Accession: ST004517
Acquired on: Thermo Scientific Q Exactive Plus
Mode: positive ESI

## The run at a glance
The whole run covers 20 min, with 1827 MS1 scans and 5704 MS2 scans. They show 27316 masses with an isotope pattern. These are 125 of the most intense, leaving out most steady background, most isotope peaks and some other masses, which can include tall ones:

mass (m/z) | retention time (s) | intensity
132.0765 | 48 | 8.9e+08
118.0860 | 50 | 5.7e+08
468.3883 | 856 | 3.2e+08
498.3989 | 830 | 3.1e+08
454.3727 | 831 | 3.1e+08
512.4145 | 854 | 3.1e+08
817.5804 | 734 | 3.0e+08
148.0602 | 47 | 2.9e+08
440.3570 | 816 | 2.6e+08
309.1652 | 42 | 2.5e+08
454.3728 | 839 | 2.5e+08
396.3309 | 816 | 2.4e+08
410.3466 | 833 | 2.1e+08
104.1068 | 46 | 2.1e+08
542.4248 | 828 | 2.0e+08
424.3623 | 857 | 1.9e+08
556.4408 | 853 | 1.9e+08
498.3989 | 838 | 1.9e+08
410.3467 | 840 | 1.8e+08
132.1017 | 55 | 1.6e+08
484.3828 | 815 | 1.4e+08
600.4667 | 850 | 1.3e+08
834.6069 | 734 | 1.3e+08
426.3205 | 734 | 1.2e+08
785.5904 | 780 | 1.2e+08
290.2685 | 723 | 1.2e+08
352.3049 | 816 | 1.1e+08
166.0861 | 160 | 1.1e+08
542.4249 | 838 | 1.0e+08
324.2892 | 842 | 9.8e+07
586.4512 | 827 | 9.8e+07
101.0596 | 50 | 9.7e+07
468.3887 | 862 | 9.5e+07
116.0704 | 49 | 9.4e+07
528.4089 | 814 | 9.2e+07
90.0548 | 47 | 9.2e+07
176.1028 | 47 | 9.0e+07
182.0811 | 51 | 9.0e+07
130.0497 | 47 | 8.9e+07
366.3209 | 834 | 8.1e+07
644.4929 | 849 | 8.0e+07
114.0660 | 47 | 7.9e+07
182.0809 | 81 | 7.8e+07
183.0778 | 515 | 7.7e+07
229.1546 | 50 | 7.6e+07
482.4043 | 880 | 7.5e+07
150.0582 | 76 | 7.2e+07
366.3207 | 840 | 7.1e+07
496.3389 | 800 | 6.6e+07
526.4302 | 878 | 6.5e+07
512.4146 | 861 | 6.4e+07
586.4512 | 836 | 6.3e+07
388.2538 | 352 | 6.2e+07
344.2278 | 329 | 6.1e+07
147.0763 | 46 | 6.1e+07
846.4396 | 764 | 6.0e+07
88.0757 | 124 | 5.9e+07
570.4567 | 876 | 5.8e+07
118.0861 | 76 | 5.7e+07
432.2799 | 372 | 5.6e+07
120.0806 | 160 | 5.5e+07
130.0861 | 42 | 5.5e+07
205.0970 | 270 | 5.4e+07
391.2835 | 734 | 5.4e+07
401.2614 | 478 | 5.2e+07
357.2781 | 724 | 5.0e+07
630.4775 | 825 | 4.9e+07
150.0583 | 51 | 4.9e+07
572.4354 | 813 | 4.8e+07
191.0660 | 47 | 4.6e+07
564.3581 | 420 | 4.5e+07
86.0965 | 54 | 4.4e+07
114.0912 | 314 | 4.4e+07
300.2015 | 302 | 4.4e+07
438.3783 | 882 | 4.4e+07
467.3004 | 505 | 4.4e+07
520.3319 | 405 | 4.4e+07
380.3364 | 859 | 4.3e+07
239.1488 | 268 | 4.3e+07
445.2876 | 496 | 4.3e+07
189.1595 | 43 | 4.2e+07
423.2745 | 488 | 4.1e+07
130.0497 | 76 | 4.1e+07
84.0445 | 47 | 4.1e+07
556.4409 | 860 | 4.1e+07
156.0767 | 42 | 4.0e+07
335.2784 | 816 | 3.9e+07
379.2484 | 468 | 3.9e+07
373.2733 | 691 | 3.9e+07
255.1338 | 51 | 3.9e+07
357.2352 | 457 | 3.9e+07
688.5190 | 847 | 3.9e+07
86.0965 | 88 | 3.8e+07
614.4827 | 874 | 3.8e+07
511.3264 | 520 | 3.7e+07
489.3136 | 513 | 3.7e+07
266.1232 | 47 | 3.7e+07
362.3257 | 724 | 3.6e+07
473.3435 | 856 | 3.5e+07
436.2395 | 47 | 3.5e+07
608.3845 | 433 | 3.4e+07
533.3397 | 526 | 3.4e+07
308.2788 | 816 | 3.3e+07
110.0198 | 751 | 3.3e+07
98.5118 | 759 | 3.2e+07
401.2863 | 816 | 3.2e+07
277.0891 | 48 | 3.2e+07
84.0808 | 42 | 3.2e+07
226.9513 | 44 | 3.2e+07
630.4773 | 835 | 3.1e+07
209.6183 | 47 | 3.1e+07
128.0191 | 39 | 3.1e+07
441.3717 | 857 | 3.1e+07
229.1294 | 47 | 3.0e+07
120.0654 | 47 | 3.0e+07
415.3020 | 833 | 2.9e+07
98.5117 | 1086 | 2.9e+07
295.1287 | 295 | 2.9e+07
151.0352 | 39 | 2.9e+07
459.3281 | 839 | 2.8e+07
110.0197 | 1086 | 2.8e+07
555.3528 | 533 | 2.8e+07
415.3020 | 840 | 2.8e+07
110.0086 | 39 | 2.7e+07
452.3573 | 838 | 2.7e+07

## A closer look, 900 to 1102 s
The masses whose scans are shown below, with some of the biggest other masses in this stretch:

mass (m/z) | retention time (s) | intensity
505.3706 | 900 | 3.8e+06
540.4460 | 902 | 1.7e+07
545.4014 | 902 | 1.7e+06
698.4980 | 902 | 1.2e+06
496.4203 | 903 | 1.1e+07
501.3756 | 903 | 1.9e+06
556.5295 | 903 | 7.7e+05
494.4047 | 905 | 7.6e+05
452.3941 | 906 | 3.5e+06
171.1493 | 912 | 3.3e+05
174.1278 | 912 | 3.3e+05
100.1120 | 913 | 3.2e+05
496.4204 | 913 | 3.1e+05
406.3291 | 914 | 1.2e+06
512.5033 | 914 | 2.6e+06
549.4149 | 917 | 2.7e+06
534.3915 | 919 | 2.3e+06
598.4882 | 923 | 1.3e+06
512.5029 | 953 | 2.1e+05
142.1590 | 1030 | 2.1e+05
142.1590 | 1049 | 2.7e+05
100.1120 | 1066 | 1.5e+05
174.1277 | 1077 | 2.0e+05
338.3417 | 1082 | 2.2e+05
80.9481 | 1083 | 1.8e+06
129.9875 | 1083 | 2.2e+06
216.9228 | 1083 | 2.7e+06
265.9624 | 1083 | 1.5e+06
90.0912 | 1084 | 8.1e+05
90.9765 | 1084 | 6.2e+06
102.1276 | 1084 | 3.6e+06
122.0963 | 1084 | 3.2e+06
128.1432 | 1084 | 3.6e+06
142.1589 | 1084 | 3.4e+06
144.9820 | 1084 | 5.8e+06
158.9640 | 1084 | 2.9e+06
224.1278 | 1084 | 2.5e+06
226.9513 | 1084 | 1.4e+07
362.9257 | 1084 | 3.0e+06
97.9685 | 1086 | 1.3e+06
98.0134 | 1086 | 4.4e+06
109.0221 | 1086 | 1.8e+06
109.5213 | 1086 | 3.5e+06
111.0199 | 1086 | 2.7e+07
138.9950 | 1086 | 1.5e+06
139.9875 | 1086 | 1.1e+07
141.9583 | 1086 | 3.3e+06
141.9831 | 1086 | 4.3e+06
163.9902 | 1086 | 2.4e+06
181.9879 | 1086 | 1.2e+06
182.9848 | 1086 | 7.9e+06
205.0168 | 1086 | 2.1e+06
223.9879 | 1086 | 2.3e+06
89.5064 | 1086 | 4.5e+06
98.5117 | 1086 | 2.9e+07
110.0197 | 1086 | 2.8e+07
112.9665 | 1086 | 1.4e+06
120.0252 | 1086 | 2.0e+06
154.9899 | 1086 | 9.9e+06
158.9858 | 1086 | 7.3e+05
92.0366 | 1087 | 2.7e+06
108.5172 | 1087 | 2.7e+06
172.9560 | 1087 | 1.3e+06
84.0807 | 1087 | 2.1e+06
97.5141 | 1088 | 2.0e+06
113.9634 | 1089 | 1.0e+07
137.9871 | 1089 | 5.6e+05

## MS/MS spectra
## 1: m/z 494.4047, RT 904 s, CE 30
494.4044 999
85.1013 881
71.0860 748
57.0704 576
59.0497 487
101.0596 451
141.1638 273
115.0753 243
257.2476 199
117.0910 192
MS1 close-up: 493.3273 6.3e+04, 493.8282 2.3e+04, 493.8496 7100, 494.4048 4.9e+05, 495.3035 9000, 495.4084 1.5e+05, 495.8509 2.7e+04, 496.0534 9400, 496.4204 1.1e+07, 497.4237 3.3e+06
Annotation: Ion C26H56NO7+, likely [M+NH4]+ of C26H52O7; structure open. (p = 0.83).
Assigned peaks:
  m/z 57.0704 C4H9+
  m/z 59.0497 C3H7O+
  m/z 71.0860 C5H11+
  m/z 85.1013 C6H13+
  m/z 101.0596 C5H9O2+
  m/z 115.0753 C6H11O2+
  m/z 117.0910 C6H13O2+
  m/z 141.1638 C10H21+
  m/z 257.2476 C16H33O2+
  m/z 494.4044 C26H56NO7+ precursor

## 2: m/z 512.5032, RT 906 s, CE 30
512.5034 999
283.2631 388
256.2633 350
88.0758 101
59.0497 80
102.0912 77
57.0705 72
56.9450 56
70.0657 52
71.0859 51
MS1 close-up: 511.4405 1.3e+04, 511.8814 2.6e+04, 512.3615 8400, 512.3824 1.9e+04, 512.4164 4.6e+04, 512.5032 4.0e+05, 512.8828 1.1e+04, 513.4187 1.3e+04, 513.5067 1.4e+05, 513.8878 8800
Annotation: Ion formula C32H66NO3+; adduct and structure open. (p = 0.99).
Assigned peaks:
  m/z 57.0705 C4H9+
  m/z 59.0497 C3H7O+
  m/z 70.0657 C4H8N+
  m/z 71.0859 C5H11+
  m/z 88.0758 C4H10NO+
  m/z 102.0912 C5H12NO+
  m/z 256.2633 C16H34NO+
  m/z 283.2631 C18H35O2+
  m/z 512.5034 C32H66NO3+ precursor

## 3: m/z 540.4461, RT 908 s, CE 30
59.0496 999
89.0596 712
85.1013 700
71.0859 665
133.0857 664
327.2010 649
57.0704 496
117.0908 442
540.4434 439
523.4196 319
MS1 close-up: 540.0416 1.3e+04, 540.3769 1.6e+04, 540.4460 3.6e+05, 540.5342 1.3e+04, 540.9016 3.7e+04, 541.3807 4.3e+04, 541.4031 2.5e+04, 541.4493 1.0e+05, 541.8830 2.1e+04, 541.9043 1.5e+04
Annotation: Ion C28H62NO8+, likely [M+NH4]+ of C28H58O8; structure open. (p = 0.95). Class: Organooxygen compounds.
Assigned peaks:
  m/z 57.0704 C4H9+
  m/z 59.0496 C3H7O+
  m/z 71.0859 C5H11+
  m/z 85.1013 C6H13+
  m/z 117.0908 C6H13O2+
  m/z 327.2010 C14H31O8+
  m/z 523.4196 C28H59O8+ (loss of NH3)
  m/z 540.4434 C28H62NO8+ precursor
Candidates for C28H58O8 [M+NH4]+, with the chance of each:
  CCCCCCCCCCOCC(C)OCC(C)OCC(C)OCC(C)OCCOCCOCCO (in silico): 0.22
  something else: 0.78

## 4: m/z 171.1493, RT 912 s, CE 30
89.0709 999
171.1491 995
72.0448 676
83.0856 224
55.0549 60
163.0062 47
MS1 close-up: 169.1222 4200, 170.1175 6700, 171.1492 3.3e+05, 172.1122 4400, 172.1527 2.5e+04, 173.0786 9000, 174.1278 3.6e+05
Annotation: Ion C9H19N2O+, likely [M+H]+ of C9H18N2O; structure open. (p = 0.91).
Assigned peaks:
  m/z 55.0549 C4H7+ (loss of C5H12N2O)
  m/z 72.0448 C3H6NO+ (loss of C6H13N)
  m/z 83.0856 C6H11+ (loss of C3H8N2O)
  m/z 89.0709 C3H9N2O+ (loss of C6H10)
  m/z 171.1491 C9H19N2O+ precursor
Candidates for C9H18N2O [M+H]+, with the chance of each:
  3-Cyclohexyl-1,1-dimethylurea, CN(C)C(=O)NC1CCCCC1: 0.28
  something else: 0.72

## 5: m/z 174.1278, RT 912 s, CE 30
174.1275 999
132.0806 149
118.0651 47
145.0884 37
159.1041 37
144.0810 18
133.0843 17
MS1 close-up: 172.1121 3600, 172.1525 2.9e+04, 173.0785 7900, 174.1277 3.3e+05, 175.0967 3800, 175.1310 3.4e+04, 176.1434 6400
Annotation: [M+H]+ of 2,2,4-Trimethyl-1,2-dihydroquinoline (C12H15N); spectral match. C1(C)(C)C=C(C)c2ccccc2N1.
Assigned peaks:
  m/z 118.0651 C8H8N+ (loss of C4H8)
  m/z 132.0806 C9H10N+ (loss of C3H6)
  m/z 144.0810 C10H10N+ (loss of C2H6)
  m/z 145.0884 C10H11N+•
  m/z 159.1041 C11H13N+•
  m/z 174.1275 C12H16N+ precursor

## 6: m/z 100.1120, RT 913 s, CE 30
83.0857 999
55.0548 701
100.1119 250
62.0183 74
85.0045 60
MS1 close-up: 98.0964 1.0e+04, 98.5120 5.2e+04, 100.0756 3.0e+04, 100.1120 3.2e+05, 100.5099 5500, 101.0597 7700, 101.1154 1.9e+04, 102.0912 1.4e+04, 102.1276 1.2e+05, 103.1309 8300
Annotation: Ion formula C6H14N+; adduct and structure open. (p = 1.00). Class: Organonitrogen compounds.
Assigned peaks:
  m/z 55.0548 C4H7+ (loss of C2H7N)
  m/z 83.0857 C6H11+ (loss of NH3)
  m/z 100.1119 C6H14N+ precursor

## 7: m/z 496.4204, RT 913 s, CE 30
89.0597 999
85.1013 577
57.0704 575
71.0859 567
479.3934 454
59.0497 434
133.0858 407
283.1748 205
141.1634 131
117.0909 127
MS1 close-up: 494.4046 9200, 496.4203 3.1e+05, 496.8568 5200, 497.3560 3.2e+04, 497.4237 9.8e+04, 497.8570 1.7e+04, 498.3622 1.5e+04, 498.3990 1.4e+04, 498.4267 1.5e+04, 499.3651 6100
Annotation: Ion C26H58NO7+, likely [M+NH4]+ of C26H54O7; structure open. (p = 0.95). Class: Organooxygen compounds.
Assigned peaks:
  m/z 57.0704 C4H9+
  m/z 59.0497 C3H7O+
  m/z 71.0859 C5H11+
  m/z 85.1013 C6H13+
  m/z 117.0909 C6H13O2+
  m/z 141.1634 C10H21+
  m/z 283.1748 C12H27O7+
  m/z 479.3934 C26H55O7+ (loss of NH3)

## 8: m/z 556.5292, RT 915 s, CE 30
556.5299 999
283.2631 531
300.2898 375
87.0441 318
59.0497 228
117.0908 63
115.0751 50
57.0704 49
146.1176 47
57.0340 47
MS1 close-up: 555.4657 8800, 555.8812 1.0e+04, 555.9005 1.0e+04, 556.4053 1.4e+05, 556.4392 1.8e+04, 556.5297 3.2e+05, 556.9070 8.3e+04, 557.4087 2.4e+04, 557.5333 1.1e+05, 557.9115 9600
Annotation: Ion formula probably C34H70NO4+. (p = 0.78).
Assigned peaks:
  m/z 57.0340 C3H5O+
  m/z 57.0704 C4H9+
  m/z 59.0497 C3H7O+
  m/z 87.0441 C4H7O2+
  m/z 115.0751 C6H11O2+
  m/z 117.0908 C6H13O2+
  m/z 146.1176 C7H16NO2+
  m/z 283.2631 C18H35O2+
  m/z 300.2898 C18H38NO2+
  m/z 556.5299 C34H70NO4+ precursor

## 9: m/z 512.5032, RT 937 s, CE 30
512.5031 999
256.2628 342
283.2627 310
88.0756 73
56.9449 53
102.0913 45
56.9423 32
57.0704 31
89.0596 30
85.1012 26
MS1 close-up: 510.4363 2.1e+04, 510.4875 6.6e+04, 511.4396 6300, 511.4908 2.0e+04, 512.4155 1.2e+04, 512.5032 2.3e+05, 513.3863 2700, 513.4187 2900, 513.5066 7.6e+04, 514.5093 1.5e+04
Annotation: Ion formula C32H66NO3+; adduct and structure open. (p = 0.99).
Assigned peaks:
  m/z 57.0704 C4H9+
  m/z 85.1012 C6H13+
  m/z 88.0756 C4H10NO+
  m/z 102.0913 C5H12NO+
  m/z 256.2628 C16H34NO+
  m/z 283.2627 C18H35O2+
  m/z 512.5031 C32H66NO3+ precursor

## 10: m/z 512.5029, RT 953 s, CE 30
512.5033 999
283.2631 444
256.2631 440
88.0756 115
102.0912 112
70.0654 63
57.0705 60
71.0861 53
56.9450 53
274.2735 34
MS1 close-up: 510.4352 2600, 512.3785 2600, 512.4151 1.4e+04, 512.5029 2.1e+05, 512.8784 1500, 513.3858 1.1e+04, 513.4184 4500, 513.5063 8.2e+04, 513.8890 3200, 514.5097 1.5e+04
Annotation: Ion formula C32H66NO3+; adduct and structure open. This scan alone may not settle the call. (p = 0.97).
Assigned peaks:
  m/z 57.0705 C4H9+
  m/z 70.0654 C4H8N+
  m/z 71.0861 C5H11+
  m/z 88.0756 C4H10NO+
  m/z 102.0912 C5H12NO+
  m/z 256.2631 C16H34NO+
  m/z 274.2735 C16H36NO2+
  m/z 283.2631 C18H35O2+
  m/z 512.5033 C32H66NO3+ precursor

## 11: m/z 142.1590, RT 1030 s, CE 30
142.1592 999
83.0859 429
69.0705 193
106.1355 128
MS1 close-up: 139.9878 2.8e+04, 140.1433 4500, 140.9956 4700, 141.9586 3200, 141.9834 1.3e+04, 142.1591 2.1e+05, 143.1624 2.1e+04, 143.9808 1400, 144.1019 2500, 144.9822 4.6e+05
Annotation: Ion formula C9H20N+; adduct and structure open. (p = 0.99).
Assigned peaks:
  m/z 69.0705 C5H9+ (loss of C4H11N)
  m/z 83.0859 C6H11+ (loss of C3H9N)
  m/z 142.1592 C9H20N+ precursor

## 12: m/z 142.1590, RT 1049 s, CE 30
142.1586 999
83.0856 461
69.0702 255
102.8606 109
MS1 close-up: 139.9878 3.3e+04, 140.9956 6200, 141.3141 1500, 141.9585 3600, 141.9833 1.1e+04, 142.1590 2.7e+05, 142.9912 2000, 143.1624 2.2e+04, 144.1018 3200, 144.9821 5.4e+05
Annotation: Ion formula C9H20N+; adduct and structure open. (p = 0.99).
Assigned peaks:
  m/z 69.0702 C5H9+ (loss of C4H11N)
  m/z 83.0856 C6H11+ (loss of C3H9N)
  m/z 142.1586 C9H20N+ precursor

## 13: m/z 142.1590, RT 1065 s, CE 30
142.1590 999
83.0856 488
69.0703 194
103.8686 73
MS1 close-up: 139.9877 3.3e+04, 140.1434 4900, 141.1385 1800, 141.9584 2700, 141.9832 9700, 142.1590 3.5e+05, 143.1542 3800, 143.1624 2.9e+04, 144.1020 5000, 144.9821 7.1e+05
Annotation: Ion formula C9H20N+; adduct and structure open. (p = 1.00).
Assigned peaks:
  m/z 69.0703 C5H9+ (loss of C4H11N)
  m/z 83.0856 C6H11+ (loss of C3H9N)
  m/z 142.1590 C9H20N+ precursor

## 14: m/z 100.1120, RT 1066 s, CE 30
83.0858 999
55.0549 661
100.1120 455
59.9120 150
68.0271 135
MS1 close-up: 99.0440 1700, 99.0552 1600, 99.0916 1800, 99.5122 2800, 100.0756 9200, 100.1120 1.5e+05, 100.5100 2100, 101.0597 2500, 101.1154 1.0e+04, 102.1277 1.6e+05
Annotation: Ion formula C6H14N+; adduct and structure open. (p = 1.00). Class: Organonitrogen compounds.
Assigned peaks:
  m/z 55.0549 C4H7+ (loss of C2H7N)
  m/z 83.0858 C6H11+ (loss of NH3)
  m/z 100.1120 C6H14N+ precursor

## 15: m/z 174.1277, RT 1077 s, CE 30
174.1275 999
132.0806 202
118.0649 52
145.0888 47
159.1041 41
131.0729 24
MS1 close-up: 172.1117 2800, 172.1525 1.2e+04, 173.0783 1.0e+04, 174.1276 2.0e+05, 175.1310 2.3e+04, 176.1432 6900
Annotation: Ion C12H16N+, likely [M+H]+ of C12H15N; structure open. (p = 0.83).
Assigned peaks:
  m/z 118.0649 C8H8N+ (loss of C4H8)
  m/z 131.0729 C9H9N+•
  m/z 132.0806 C9H10N+ (loss of C3H6)
  m/z 145.0888 C10H11N+•
  m/z 159.1041 C11H13N+•
  m/z 174.1275 C12H16N+ precursor
Candidates for C12H15N [M+H]+, with the chance of each:
  2,2,4-Trimethyl-1,2-dihydroquinoline, CC1=CC(C)(C)Nc2ccccc21: 0.48
  something else: 0.52

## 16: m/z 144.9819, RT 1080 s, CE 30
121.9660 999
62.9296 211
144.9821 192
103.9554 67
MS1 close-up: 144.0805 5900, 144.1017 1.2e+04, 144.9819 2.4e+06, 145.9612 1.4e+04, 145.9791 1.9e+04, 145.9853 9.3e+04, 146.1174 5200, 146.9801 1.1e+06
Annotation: Reads as inorganic or metal-containing ion. (p = 0.80)

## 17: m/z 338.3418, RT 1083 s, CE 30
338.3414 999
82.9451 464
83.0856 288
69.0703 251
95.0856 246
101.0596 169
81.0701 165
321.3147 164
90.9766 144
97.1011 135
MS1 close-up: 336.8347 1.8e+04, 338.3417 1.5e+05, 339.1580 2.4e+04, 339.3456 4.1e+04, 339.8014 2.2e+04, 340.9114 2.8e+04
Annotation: Ion formula C22H44NO+; adduct and structure open. (p = 1.00).
Assigned peaks:
  m/z 69.0703 C5H9+
  m/z 81.0701 C6H9+
  m/z 83.0856 C6H11+
  m/z 95.0856 C7H11+
  m/z 97.1011 C7H13+
  m/z 321.3147 C22H41O+ (loss of NH3)
  m/z 338.3414 C22H44NO+ precursor

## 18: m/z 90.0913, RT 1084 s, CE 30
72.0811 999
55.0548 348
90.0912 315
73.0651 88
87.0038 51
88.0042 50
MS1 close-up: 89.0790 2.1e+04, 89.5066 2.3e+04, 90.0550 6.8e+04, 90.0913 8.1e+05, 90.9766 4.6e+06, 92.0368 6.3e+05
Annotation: Ion formula C4H12NO+; adduct and structure open. (p = 1.00).
Assigned peaks:
  m/z 55.0548 C4H7+ (loss of H2O + NH3)
  m/z 72.0811 C4H10N+ (loss of H2O)
  m/z 73.0651 C4H9O+ (loss of NH3)
  m/z 90.0912 C4H12NO+ precursor
Candidates for C4H11NO [M+H]+, with the chance of each:
  4-Amino-1-butanol, NCCCCO: 0.12
  something else: 0.88

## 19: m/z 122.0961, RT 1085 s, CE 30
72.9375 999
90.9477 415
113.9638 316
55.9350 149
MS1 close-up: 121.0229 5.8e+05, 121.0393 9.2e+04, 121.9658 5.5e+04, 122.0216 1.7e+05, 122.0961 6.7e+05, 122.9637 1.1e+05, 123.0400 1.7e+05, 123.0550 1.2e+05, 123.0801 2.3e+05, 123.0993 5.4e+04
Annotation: Ion formula probably C8H12N+. Much of the strong signal is not assigned to this ion.

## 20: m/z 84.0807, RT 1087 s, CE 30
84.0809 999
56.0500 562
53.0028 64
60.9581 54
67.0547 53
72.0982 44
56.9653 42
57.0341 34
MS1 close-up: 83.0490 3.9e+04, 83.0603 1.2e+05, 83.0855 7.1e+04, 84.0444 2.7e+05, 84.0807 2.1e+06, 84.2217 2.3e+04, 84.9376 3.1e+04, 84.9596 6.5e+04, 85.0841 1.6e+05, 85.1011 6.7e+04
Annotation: Ion formula C5H10N+; adduct and structure open. (p = 1.00).
Assigned peaks:
  m/z 56.0500 C3H6N+ (loss of C2H4)
  m/z 67.0547 C5H7+ (loss of NH3)
  m/z 84.0809 C5H10N+ precursor

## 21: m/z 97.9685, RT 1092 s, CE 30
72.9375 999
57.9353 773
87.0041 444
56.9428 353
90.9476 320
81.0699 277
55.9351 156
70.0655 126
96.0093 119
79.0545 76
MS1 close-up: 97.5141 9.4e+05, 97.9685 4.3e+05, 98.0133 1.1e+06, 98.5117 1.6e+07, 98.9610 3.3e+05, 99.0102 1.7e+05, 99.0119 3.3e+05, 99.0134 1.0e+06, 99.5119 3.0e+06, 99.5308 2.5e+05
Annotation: Reads as inorganic or metal-containing ion. (p = 0.80) The spectrum may be mixed.

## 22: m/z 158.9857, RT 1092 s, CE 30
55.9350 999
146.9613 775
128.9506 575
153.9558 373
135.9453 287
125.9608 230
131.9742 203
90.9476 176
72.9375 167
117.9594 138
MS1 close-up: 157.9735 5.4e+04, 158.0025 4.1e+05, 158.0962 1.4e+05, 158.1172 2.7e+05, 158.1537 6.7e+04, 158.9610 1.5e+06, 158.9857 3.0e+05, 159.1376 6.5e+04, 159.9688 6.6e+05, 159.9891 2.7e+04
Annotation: Reads as inorganic or metal-containing ion. (p = 0.80) The spectrum may be mixed.

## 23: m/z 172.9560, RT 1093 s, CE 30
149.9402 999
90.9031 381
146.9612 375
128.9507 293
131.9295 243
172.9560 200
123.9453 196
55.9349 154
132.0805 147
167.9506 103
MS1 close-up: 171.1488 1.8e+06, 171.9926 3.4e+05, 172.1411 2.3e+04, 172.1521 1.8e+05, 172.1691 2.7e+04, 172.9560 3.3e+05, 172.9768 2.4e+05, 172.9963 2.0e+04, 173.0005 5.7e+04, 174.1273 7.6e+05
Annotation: Reads as inorganic or metal-containing ion. (p = 0.80)

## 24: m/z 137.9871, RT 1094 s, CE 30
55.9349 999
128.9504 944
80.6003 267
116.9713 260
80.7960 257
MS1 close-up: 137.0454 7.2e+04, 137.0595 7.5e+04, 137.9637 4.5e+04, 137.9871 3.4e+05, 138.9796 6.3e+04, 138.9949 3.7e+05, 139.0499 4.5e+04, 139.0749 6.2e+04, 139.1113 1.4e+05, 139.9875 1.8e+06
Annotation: Reads as inorganic or metal-containing ion. This scan alone may not settle the call. (p = 0.78)

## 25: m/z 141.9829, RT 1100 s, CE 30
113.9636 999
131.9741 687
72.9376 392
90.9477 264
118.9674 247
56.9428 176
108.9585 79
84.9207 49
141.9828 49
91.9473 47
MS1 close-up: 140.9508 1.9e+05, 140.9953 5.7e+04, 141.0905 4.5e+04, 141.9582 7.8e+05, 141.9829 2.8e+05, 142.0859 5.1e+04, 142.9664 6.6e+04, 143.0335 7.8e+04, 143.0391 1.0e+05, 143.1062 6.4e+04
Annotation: Reads as inorganic or metal-containing ion. (p = 0.80) The spectrum may be mixed.

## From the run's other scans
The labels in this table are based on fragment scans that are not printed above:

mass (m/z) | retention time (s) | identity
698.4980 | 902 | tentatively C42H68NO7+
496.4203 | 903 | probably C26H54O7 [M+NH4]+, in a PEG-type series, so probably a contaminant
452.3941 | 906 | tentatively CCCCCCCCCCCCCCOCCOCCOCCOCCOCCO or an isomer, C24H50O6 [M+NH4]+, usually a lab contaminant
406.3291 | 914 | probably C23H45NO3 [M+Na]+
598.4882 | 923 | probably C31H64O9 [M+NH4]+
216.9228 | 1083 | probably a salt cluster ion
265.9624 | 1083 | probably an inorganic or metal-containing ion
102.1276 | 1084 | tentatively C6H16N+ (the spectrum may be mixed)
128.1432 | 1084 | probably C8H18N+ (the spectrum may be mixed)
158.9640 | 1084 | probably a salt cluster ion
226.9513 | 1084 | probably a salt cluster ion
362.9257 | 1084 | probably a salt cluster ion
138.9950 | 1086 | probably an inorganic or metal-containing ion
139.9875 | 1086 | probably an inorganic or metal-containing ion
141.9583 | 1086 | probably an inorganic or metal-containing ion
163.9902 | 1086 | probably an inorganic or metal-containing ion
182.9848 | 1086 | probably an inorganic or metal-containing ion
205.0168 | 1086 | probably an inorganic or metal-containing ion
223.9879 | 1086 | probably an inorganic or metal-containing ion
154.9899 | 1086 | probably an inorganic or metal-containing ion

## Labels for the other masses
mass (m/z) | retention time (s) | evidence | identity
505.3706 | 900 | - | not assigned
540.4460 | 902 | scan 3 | probably C28H58O8 [M+NH4]+, in a PEG-type series, so probably a contaminant
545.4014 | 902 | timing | probably [M+Na]+ of the molecule that gives 540.4460 (C28H58O8), in a PEG-type series, so probably a contaminant
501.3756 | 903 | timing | probably [M+Na]+ of the molecule that gives 496.4203 (C26H54O7), in a PEG-type series, so probably a contaminant
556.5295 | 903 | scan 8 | tentatively C34H70NO4+
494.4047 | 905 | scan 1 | probably C26H52O7 [M+NH4]+
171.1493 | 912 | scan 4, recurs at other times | probably C9H18N2O [M+H]+ (perhaps background, or a peak's tail)
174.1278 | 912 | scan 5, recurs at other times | putatively 2,2,4-Trimethyl-1,2-dihydroquinoline, C12H15N [M+H]+, usually a lab contaminant (perhaps background, or a peak's tail)
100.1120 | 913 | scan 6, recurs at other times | C6H14N+ (perhaps background, or a peak's tail)
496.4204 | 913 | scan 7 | probably C26H54O7 [M+NH4]+
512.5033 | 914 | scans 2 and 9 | C32H66NO3+
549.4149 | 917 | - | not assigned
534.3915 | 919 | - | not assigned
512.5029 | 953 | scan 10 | probably C32H66NO3+
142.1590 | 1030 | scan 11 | C9H20N+
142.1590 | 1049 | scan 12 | C9H20N+
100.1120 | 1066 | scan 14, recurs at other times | C6H14N+ (perhaps background, or a peak's tail)
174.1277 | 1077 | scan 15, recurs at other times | probably C12H15N [M+H]+ (perhaps background, or a peak's tail)
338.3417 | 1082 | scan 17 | C22H44NO+
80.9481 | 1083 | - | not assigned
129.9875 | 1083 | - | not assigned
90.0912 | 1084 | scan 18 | C4H12NO+
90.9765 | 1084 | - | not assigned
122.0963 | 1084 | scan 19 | tentatively C8H12N+ (the spectrum may be mixed)
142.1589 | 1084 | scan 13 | C9H20N+
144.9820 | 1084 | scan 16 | probably an inorganic or metal-containing ion
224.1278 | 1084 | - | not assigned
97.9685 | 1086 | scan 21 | probably an inorganic or metal-containing ion
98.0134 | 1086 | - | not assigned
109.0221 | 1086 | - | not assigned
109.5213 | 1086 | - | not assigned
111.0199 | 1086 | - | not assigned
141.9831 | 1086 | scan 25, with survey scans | probably an isotope peak of 139.9875
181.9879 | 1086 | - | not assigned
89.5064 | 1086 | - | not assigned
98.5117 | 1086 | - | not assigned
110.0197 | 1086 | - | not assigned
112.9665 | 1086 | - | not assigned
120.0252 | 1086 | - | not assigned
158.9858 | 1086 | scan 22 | probably an inorganic or metal-containing ion
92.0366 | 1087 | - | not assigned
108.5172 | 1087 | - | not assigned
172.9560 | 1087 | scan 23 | probably an inorganic or metal-containing ion
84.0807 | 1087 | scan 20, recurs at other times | C5H10N+ (perhaps background, or a peak's tail)
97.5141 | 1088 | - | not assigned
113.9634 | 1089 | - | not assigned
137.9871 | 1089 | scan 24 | probably an inorganic or metal-containing ion

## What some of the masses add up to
- At 902 s, 2 masses probably come from one molecule, C28H58O8, in a PEG-type series, so probably a contaminant: 540.4460 [M+NH4]+ and 545.4014 [M+Na]+.
- At 903 s, 2 masses probably come from one molecule, C26H54O7, in a PEG-type series, so probably a contaminant: 496.4203 [M+NH4]+ and 501.3756 [M+Na]+.